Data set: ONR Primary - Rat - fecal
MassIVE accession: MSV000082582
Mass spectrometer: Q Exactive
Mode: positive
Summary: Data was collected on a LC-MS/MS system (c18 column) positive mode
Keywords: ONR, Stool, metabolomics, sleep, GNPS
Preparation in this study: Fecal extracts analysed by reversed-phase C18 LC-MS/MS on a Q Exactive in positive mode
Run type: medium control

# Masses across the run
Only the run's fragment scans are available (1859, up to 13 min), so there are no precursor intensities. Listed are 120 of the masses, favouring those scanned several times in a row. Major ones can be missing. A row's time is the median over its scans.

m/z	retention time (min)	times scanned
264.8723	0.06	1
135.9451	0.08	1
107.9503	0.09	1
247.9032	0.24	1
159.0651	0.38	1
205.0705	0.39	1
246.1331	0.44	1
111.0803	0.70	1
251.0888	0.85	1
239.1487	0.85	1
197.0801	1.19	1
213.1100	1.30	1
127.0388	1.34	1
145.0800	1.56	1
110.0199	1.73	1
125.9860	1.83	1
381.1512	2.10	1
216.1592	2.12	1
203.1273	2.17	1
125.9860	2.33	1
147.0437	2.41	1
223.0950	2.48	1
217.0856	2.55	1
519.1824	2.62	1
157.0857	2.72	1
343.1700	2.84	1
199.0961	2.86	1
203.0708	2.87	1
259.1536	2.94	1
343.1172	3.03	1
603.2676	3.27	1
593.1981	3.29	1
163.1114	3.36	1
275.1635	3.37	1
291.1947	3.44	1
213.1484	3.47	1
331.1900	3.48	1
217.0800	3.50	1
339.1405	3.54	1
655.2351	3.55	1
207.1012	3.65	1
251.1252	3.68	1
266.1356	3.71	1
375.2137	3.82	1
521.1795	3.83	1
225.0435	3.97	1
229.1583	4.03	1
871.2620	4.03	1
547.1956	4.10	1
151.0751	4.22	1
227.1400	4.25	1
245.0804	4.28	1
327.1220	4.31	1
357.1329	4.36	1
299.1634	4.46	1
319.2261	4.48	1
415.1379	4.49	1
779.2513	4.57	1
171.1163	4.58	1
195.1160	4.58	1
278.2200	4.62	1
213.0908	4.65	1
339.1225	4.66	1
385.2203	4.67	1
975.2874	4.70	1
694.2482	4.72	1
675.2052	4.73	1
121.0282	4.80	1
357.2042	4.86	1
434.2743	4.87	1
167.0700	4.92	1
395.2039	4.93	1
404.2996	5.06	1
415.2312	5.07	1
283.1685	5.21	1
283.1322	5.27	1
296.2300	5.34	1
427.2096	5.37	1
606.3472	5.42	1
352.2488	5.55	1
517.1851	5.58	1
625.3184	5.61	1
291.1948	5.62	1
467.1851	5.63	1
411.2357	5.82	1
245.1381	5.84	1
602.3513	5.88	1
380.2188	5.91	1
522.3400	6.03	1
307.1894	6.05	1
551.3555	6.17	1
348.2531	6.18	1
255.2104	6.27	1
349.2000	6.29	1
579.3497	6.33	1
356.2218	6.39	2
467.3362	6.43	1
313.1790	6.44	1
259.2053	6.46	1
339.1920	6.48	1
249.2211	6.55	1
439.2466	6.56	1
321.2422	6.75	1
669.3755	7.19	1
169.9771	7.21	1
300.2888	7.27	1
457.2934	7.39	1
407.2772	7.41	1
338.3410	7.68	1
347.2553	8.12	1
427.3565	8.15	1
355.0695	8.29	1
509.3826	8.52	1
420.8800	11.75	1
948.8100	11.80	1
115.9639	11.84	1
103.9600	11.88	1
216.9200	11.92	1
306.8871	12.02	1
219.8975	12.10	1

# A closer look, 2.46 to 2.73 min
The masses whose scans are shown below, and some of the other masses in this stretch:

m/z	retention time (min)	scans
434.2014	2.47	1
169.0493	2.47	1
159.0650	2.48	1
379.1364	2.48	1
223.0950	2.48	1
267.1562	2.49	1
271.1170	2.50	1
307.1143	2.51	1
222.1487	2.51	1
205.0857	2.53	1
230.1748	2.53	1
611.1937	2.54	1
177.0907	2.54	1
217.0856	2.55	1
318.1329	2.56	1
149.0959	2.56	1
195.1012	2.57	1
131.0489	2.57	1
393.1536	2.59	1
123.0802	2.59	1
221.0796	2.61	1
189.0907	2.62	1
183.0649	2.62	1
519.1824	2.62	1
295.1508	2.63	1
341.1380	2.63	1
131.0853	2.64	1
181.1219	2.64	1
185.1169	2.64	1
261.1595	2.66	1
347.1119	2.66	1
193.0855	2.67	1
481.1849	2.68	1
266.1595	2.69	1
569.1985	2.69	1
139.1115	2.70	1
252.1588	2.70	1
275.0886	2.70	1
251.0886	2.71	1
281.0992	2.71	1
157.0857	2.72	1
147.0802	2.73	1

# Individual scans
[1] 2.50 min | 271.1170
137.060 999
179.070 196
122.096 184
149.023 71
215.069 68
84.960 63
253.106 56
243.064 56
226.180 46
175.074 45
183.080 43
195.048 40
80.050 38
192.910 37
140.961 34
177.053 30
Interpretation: Ion C13H19O6+, likely [M+H]+ of C13H18O6; structure open. Confidence 0.94.
Candidates for C13H18O6 [M+H]+, with the chance of each: COc1cc(CCC(=O)OCC(O)CO)ccc1O (in silico) (0.10); COc1ccc(CCC(=O)OCC(O)CO)cc1O (in silico) (0.03); COc1cc(CCC(=O)OC(CO)CO)ccc1O (in silico) (0.03); none of these (0.84)
Assigned peaks: 179.070 = C10H11O3+ loss of C3H8O3; 175.074 = C11H11O2+; 149.023 = C8H5O3+; 137.060 = C8H9O2+

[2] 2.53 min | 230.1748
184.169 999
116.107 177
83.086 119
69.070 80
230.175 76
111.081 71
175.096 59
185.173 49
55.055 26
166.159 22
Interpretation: Ion C12H24NO3+, likely [M+H]+ of C12H23NO3; structure open. Confidence 0.93. Likely class: Carboxylic acids and derivatives.
Assigned peaks: 230.175 = C12H24NO3+ (precursor); 184.169 = C11H22NO+ loss of CH2O2; 116.107 = C6H14NO+; 111.081 = C7H11O+; 83.086 = C6H11+; 69.070 = C5H9+

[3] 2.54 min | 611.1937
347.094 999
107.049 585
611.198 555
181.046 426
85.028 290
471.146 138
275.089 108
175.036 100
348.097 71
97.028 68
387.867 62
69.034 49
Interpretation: Ion C26H36NaO15+, likely [M+Na]+ of C26H36O15; structure open. Confidence 0.98.
Assigned peaks: 611.198 = C26H36NaO15+ (precursor); 471.146 = C19H28NaO12+; 347.094 = C12H20NaO10+; 275.089 = C13H16NaO5+; 181.046 = C7H10NaO4+; 175.036 = C8H8NaO3+; 107.049 = C7H7O+; 97.028 = C5H5O2+; 85.028 = C4H5O2+; 69.034 = C4H5O+

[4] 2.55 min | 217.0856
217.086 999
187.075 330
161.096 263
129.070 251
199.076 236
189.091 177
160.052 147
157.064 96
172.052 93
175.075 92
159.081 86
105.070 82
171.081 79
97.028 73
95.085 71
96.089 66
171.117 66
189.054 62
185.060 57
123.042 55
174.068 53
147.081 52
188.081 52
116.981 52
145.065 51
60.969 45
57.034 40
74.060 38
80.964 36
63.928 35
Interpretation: Ion formula C13H13O3+; adduct and structure open. Confidence 1.00.
Assigned peaks: 217.086 = C13H13O3+ (precursor); 199.076 = C13H11O2+ loss of H2O; 189.091 = C12H13O2+ loss of CO; 189.054 = C11H9O3+ loss of C2H4; 187.075 = C12H11O2+ loss of CH2O; 185.060 = C12H9O2+ loss of CH4O; 175.075 = C11H11O2+ loss of C2H2O; 174.068 = C11H10O2+•; 172.052 = C11H8O2+•; 171.081 = C12H11O+ loss of CH2O2; 161.096 = C11H13O+ loss of C2O2; 160.052 = C10H8O2+•; 159.081 = C11H11O+ loss of C2H2O2; 157.064 = C11H9O+ loss of C2H4O2; 147.081 = C10H11O+ loss of C3H2O2; 145.065 = C10H9O+ loss of C3H4O2; 129.070 = C10H9+ loss of C3H4O3; 105.070 = C8H9+; 97.028 = C5H5O2+; 57.034 = C3H5O+

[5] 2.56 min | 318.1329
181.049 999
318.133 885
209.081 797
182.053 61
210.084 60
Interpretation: Level 4: C17H19NO5 | [M+H]+.
Assigned peaks: 318.133 = C17H20NO5+ (precursor); 209.081 = C11H13O4+; 181.049 = C9H9O4+

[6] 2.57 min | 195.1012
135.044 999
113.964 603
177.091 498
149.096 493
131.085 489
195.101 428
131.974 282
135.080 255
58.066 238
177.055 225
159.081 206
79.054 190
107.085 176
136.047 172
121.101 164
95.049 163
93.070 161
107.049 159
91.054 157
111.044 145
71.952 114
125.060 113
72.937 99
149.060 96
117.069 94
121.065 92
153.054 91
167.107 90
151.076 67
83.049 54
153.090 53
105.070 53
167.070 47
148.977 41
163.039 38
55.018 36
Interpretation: Ion formula C11H15O3+; adduct and structure open. Confidence 0.99.
Assigned peaks: 195.101 = C11H15O3+ (precursor); 177.091 = C11H13O2+ loss of H2O; 167.107 = C10H15O2+ loss of CO; 167.070 = C9H11O3+ loss of C2H4; 159.081 = C11H11O+ loss of 2 H2O; 153.090 = C9H13O2+ loss of C2H2O; 153.054 = C8H9O3+ loss of C3H6; 151.076 = C9H11O2+ loss of C2H4O; 149.096 = C10H13O+ loss of CH2O2; 149.060 = C9H9O2+ loss of C2H6O; 135.080 = C9H11O+ loss of C2H4O2; 135.044 = C8H7O2+ loss of C3H8O; 131.085 = C10H11+ loss of CH2O2 + H2O; 125.060 = C7H9O2+ loss of C4H6O; 121.101 = C9H13+ loss of C2H2O3; 121.065 = C8H9O+ loss of C3H6O2; 117.069 = C9H9+ loss of C2H6O3; 111.044 = C6H7O2+ loss of C5H8O; 107.085 = C8H11+ loss of C3H4O3; 107.049 = C7H7O+ loss of C4H8O2; 105.070 = C8H9+ loss of C3H6O3; 95.049 = C6H7O+; 93.070 = C7H9+; 91.054 = C7H7+; 83.049 = C5H7O+; 79.054 = C6H7+

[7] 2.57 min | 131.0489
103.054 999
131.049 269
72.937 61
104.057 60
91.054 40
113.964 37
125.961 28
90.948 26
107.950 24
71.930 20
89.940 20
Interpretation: Ion formula C9H7O+; adduct and structure open. Confidence 1.00.
Candidates for C9H8O2 [M+H-H2O]+, with the chance of each: Cinnamic acid, O=C(O)C=Cc1ccccc1 (0.14); none of these (0.86)
Assigned peaks: 131.049 = C9H7O+ (precursor); 103.054 = C8H7+ loss of CO

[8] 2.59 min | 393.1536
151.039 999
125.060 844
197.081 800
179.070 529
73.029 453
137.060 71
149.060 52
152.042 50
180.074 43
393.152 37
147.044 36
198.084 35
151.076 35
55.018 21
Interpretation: Ion formula C20H25O8+; adduct and structure open. Confidence 1.00. Likely class: Organooxygen compounds.
Assigned peaks: 393.152 = C20H25O8+ (precursor); 197.081 = C10H13O4+; 179.070 = C10H11O3+; 151.039 = C8H7O3+; 149.060 = C9H9O2+; 137.060 = C8H9O2+; 125.060 = C7H9O2+; 73.029 = C3H5O2+

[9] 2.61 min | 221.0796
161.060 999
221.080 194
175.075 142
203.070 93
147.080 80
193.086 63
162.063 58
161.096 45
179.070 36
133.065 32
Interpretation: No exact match. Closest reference: Anhydrobrazilic Acid, COc1ccc2c(=O)c(CC(=O)O)coc2c1 ([M+H]+ 235.0601), shifted by -13.9793 (+H2 -O). 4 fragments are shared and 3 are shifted. Ion C12H13O4+, neutral C12H12O4. The link is tentative.
Assigned peaks: 221.080 = C12H13O4+ (precursor); 193.086 = C11H13O3+ loss of CO; 175.075 = C11H11O2+ loss of CH2O2; 161.060 = C10H9O2+ loss of C2H4O2; 147.080 = C10H11O+ loss of C2H2O3; 133.065 = C9H9O+ loss of C3H4O3

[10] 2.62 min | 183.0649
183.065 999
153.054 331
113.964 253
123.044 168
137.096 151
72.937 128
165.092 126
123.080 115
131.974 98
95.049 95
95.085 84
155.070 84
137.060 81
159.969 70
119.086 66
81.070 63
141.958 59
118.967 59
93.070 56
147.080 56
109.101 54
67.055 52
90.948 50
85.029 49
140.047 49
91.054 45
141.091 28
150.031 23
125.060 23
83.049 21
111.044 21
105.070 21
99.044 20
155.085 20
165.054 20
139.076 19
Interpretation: Ion formula C9H11O4+; adduct and structure open. Confidence 1.00.
Assigned peaks: 183.065 = C9H11O4+ (precursor); 165.054 = C9H9O3+ loss of H2O; 155.070 = C8H11O3+ loss of CO; 153.054 = C8H9O3+ loss of CH2O; 140.047 = C7H8O3+•; 137.060 = C8H9O2+ loss of CH2O2; 125.060 = C7H9O2+ loss of C2H2O2; 123.044 = C7H7O2+ loss of C2H4O2; 111.044 = C6H7O2+ loss of C3H4O2; 105.070 = C8H9+ loss of CH2O4; 99.044 = C5H7O2+ loss of C4H4O2; 95.085 = C7H11+ loss of C2O4; 95.049 = C6H7O+ loss of C3H4O3; 93.070 = C7H9+ loss of C2H2O4; 91.054 = C7H7+ loss of C2H4O4; 85.029 = C4H5O2+ loss of C5H6O2; 83.049 = C5H7O+; 81.070 = C6H9+; 67.055 = C5H7+

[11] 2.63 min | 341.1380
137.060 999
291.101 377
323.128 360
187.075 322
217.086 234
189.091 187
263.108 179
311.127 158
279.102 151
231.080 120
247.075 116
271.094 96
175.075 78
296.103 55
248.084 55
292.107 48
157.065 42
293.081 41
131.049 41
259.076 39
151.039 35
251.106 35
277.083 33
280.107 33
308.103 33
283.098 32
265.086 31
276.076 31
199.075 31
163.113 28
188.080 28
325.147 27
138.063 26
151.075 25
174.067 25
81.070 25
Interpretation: Ion formula C20H21O5+; adduct and structure open. Confidence 1.00.
Assigned peaks: 323.128 = C20H19O4+ loss of H2O; 293.081 = C18H13O4+; 291.101 = C19H15O3+; 279.102 = C18H15O3+ loss of C2H6O2; 247.075 = C17H11O2+; 231.080 = C17H11O+; 217.086 = C13H13O3+; 189.091 = C12H13O2+; 187.075 = C12H11O2+; 175.075 = C11H11O2+; 157.065 = C11H9O+; 137.060 = C8H9O2+; 131.049 = C9H7O+

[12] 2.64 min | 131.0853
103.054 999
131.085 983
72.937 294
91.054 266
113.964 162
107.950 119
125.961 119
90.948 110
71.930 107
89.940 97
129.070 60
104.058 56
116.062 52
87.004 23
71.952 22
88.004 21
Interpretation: Ion formula C10H11+; adduct and structure open. Confidence 0.94.
Assigned peaks: 131.085 = C10H11+ (precursor); 103.054 = C8H7+ loss of C2H4; 91.054 = C7H7+ loss of C3H4

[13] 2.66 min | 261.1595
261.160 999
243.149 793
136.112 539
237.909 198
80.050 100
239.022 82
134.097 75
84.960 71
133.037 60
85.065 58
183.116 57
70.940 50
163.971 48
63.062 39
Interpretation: Ion formula C15H21N2O2+; adduct and structure open. Confidence 0.96.
Assigned peaks: 261.160 = C15H21N2O2+ (precursor); 243.149 = C15H19N2O+ loss of H2O; 183.116 = C14H15+ loss of CH6N2O2; 136.112 = C9H14N+; 134.097 = C9H12N+; 85.065 = C5H9O+; 80.050 = C5H6N+

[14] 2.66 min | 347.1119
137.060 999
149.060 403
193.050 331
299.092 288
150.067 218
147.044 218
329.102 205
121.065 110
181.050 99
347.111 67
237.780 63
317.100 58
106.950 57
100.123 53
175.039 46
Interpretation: Ion formula C18H19O7+; adduct and structure open. Confidence 1.00.
Candidates, with the chance of each: guaiacylglycerol-beta-vanillic acid ether, COc1cc(C(O)C(CO)Oc2ccc(C(=O)O)cc2OC)ccc1O as [M+H-H2O]+ (0.27); COc1cc(C2Oc3cc(C=O)cc(OC)c3OC2CO)ccc1O as [M+H]+ (0.05); COc1cc(C2Oc3c(OC)cc(C(=O)O)cc3C2CO)ccc1O as [M+H]+ (0.05); none of these (0.63)
Assigned peaks: 347.111 = C18H19O7+ (precursor); 329.102 = C18H17O6+ loss of H2O; 299.092 = C17H15O5+ loss of CH4O2; 193.050 = C10H9O4+; 181.050 = C9H9O4+; 175.039 = C10H7O3+; 150.067 = C9H10O2+•; 149.060 = C9H9O2+; 147.044 = C9H7O2+; 137.060 = C8H9O2+; 121.065 = C8H9O+

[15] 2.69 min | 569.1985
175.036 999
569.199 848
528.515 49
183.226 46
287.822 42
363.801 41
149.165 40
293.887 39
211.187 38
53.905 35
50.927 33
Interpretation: Tentative formulas, best first: C23H38O14P+, score 0.17. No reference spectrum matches.

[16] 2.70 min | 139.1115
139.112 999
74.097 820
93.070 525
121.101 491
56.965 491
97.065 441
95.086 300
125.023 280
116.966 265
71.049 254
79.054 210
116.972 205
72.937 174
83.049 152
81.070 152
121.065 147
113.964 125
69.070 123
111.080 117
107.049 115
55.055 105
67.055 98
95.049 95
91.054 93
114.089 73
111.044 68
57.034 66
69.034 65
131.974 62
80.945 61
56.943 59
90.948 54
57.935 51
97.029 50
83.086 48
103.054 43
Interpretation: Ion formula C9H15O+; adduct and structure open. Confidence 1.00.
Candidates, with the chance of each: Trans,cis-2,6-Nonadienal, CCC=CCCC=CC=O as [M+H]+ (0.05); 4-Hydroxynonenal, CCCCCC(O)C=CC=O as [M+H-H2O]+ (0.05); 2-prop-2-enylcyclohexan-1-one, C=CCC1CCCCC1=O as [M+H]+ (0.03); none of these (0.87)
Assigned peaks: 139.112 = C9H15O+ (precursor); 121.101 = C9H13+ loss of H2O; 111.080 = C7H11O+ loss of C2H4; 97.065 = C6H9O+ loss of C3H6; 95.086 = C7H11+ loss of C2H4O; 95.049 = C6H7O+ loss of C3H8; 93.070 = C7H9+ loss of C2H6O; 91.054 = C7H7+; 83.086 = C6H11+ loss of C3H4O; 83.049 = C5H7O+ loss of C4H8; 81.070 = C6H9+ loss of C3H6O; 79.054 = C6H7+ loss of C3H8O; 71.049 = C4H7O+ loss of C5H8; 69.070 = C5H9+ loss of C4H6O; 69.034 = C4H5O+ loss of C5H10; 67.055 = C5H7+ loss of C4H8O; 57.034 = C3H5O+ loss of C6H10; 55.055 = C4H7+ loss of C5H8O

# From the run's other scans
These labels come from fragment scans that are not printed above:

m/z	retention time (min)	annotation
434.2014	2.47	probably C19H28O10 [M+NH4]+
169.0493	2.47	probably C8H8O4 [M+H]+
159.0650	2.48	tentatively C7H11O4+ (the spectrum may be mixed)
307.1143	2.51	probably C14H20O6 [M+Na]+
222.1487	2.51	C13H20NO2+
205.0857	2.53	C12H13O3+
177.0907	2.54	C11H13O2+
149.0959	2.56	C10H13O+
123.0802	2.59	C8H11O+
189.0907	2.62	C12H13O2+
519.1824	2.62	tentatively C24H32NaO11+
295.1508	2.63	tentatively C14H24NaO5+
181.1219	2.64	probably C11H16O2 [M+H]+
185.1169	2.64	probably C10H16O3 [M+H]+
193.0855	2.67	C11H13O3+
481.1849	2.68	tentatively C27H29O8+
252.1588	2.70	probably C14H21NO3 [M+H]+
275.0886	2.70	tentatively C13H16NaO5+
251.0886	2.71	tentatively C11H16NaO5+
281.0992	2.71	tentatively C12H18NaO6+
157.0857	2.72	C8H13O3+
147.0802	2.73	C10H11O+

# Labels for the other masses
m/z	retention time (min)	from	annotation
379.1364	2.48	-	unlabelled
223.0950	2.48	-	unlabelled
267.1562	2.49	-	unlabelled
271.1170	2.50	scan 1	probably C13H18O6 [M+H]+
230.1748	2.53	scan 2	probably C12H23NO3 [M+H]+
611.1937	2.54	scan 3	probably C26H36O15 [M+Na]+
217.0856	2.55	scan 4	C13H13O3+
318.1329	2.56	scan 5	probably C17H19NO5 [M+H]+
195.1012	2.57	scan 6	C11H15O3+
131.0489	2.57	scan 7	C9H7O+
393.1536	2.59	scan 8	C20H25O8+
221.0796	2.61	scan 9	probably C12H12O4 [M+H]+
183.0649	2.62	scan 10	C9H11O4+
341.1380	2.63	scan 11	C20H21O5+
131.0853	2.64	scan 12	C10H11+
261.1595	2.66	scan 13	C15H21N2O2+
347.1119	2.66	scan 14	C18H19O7+
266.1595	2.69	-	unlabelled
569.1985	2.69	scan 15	unlabelled
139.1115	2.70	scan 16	C9H15O+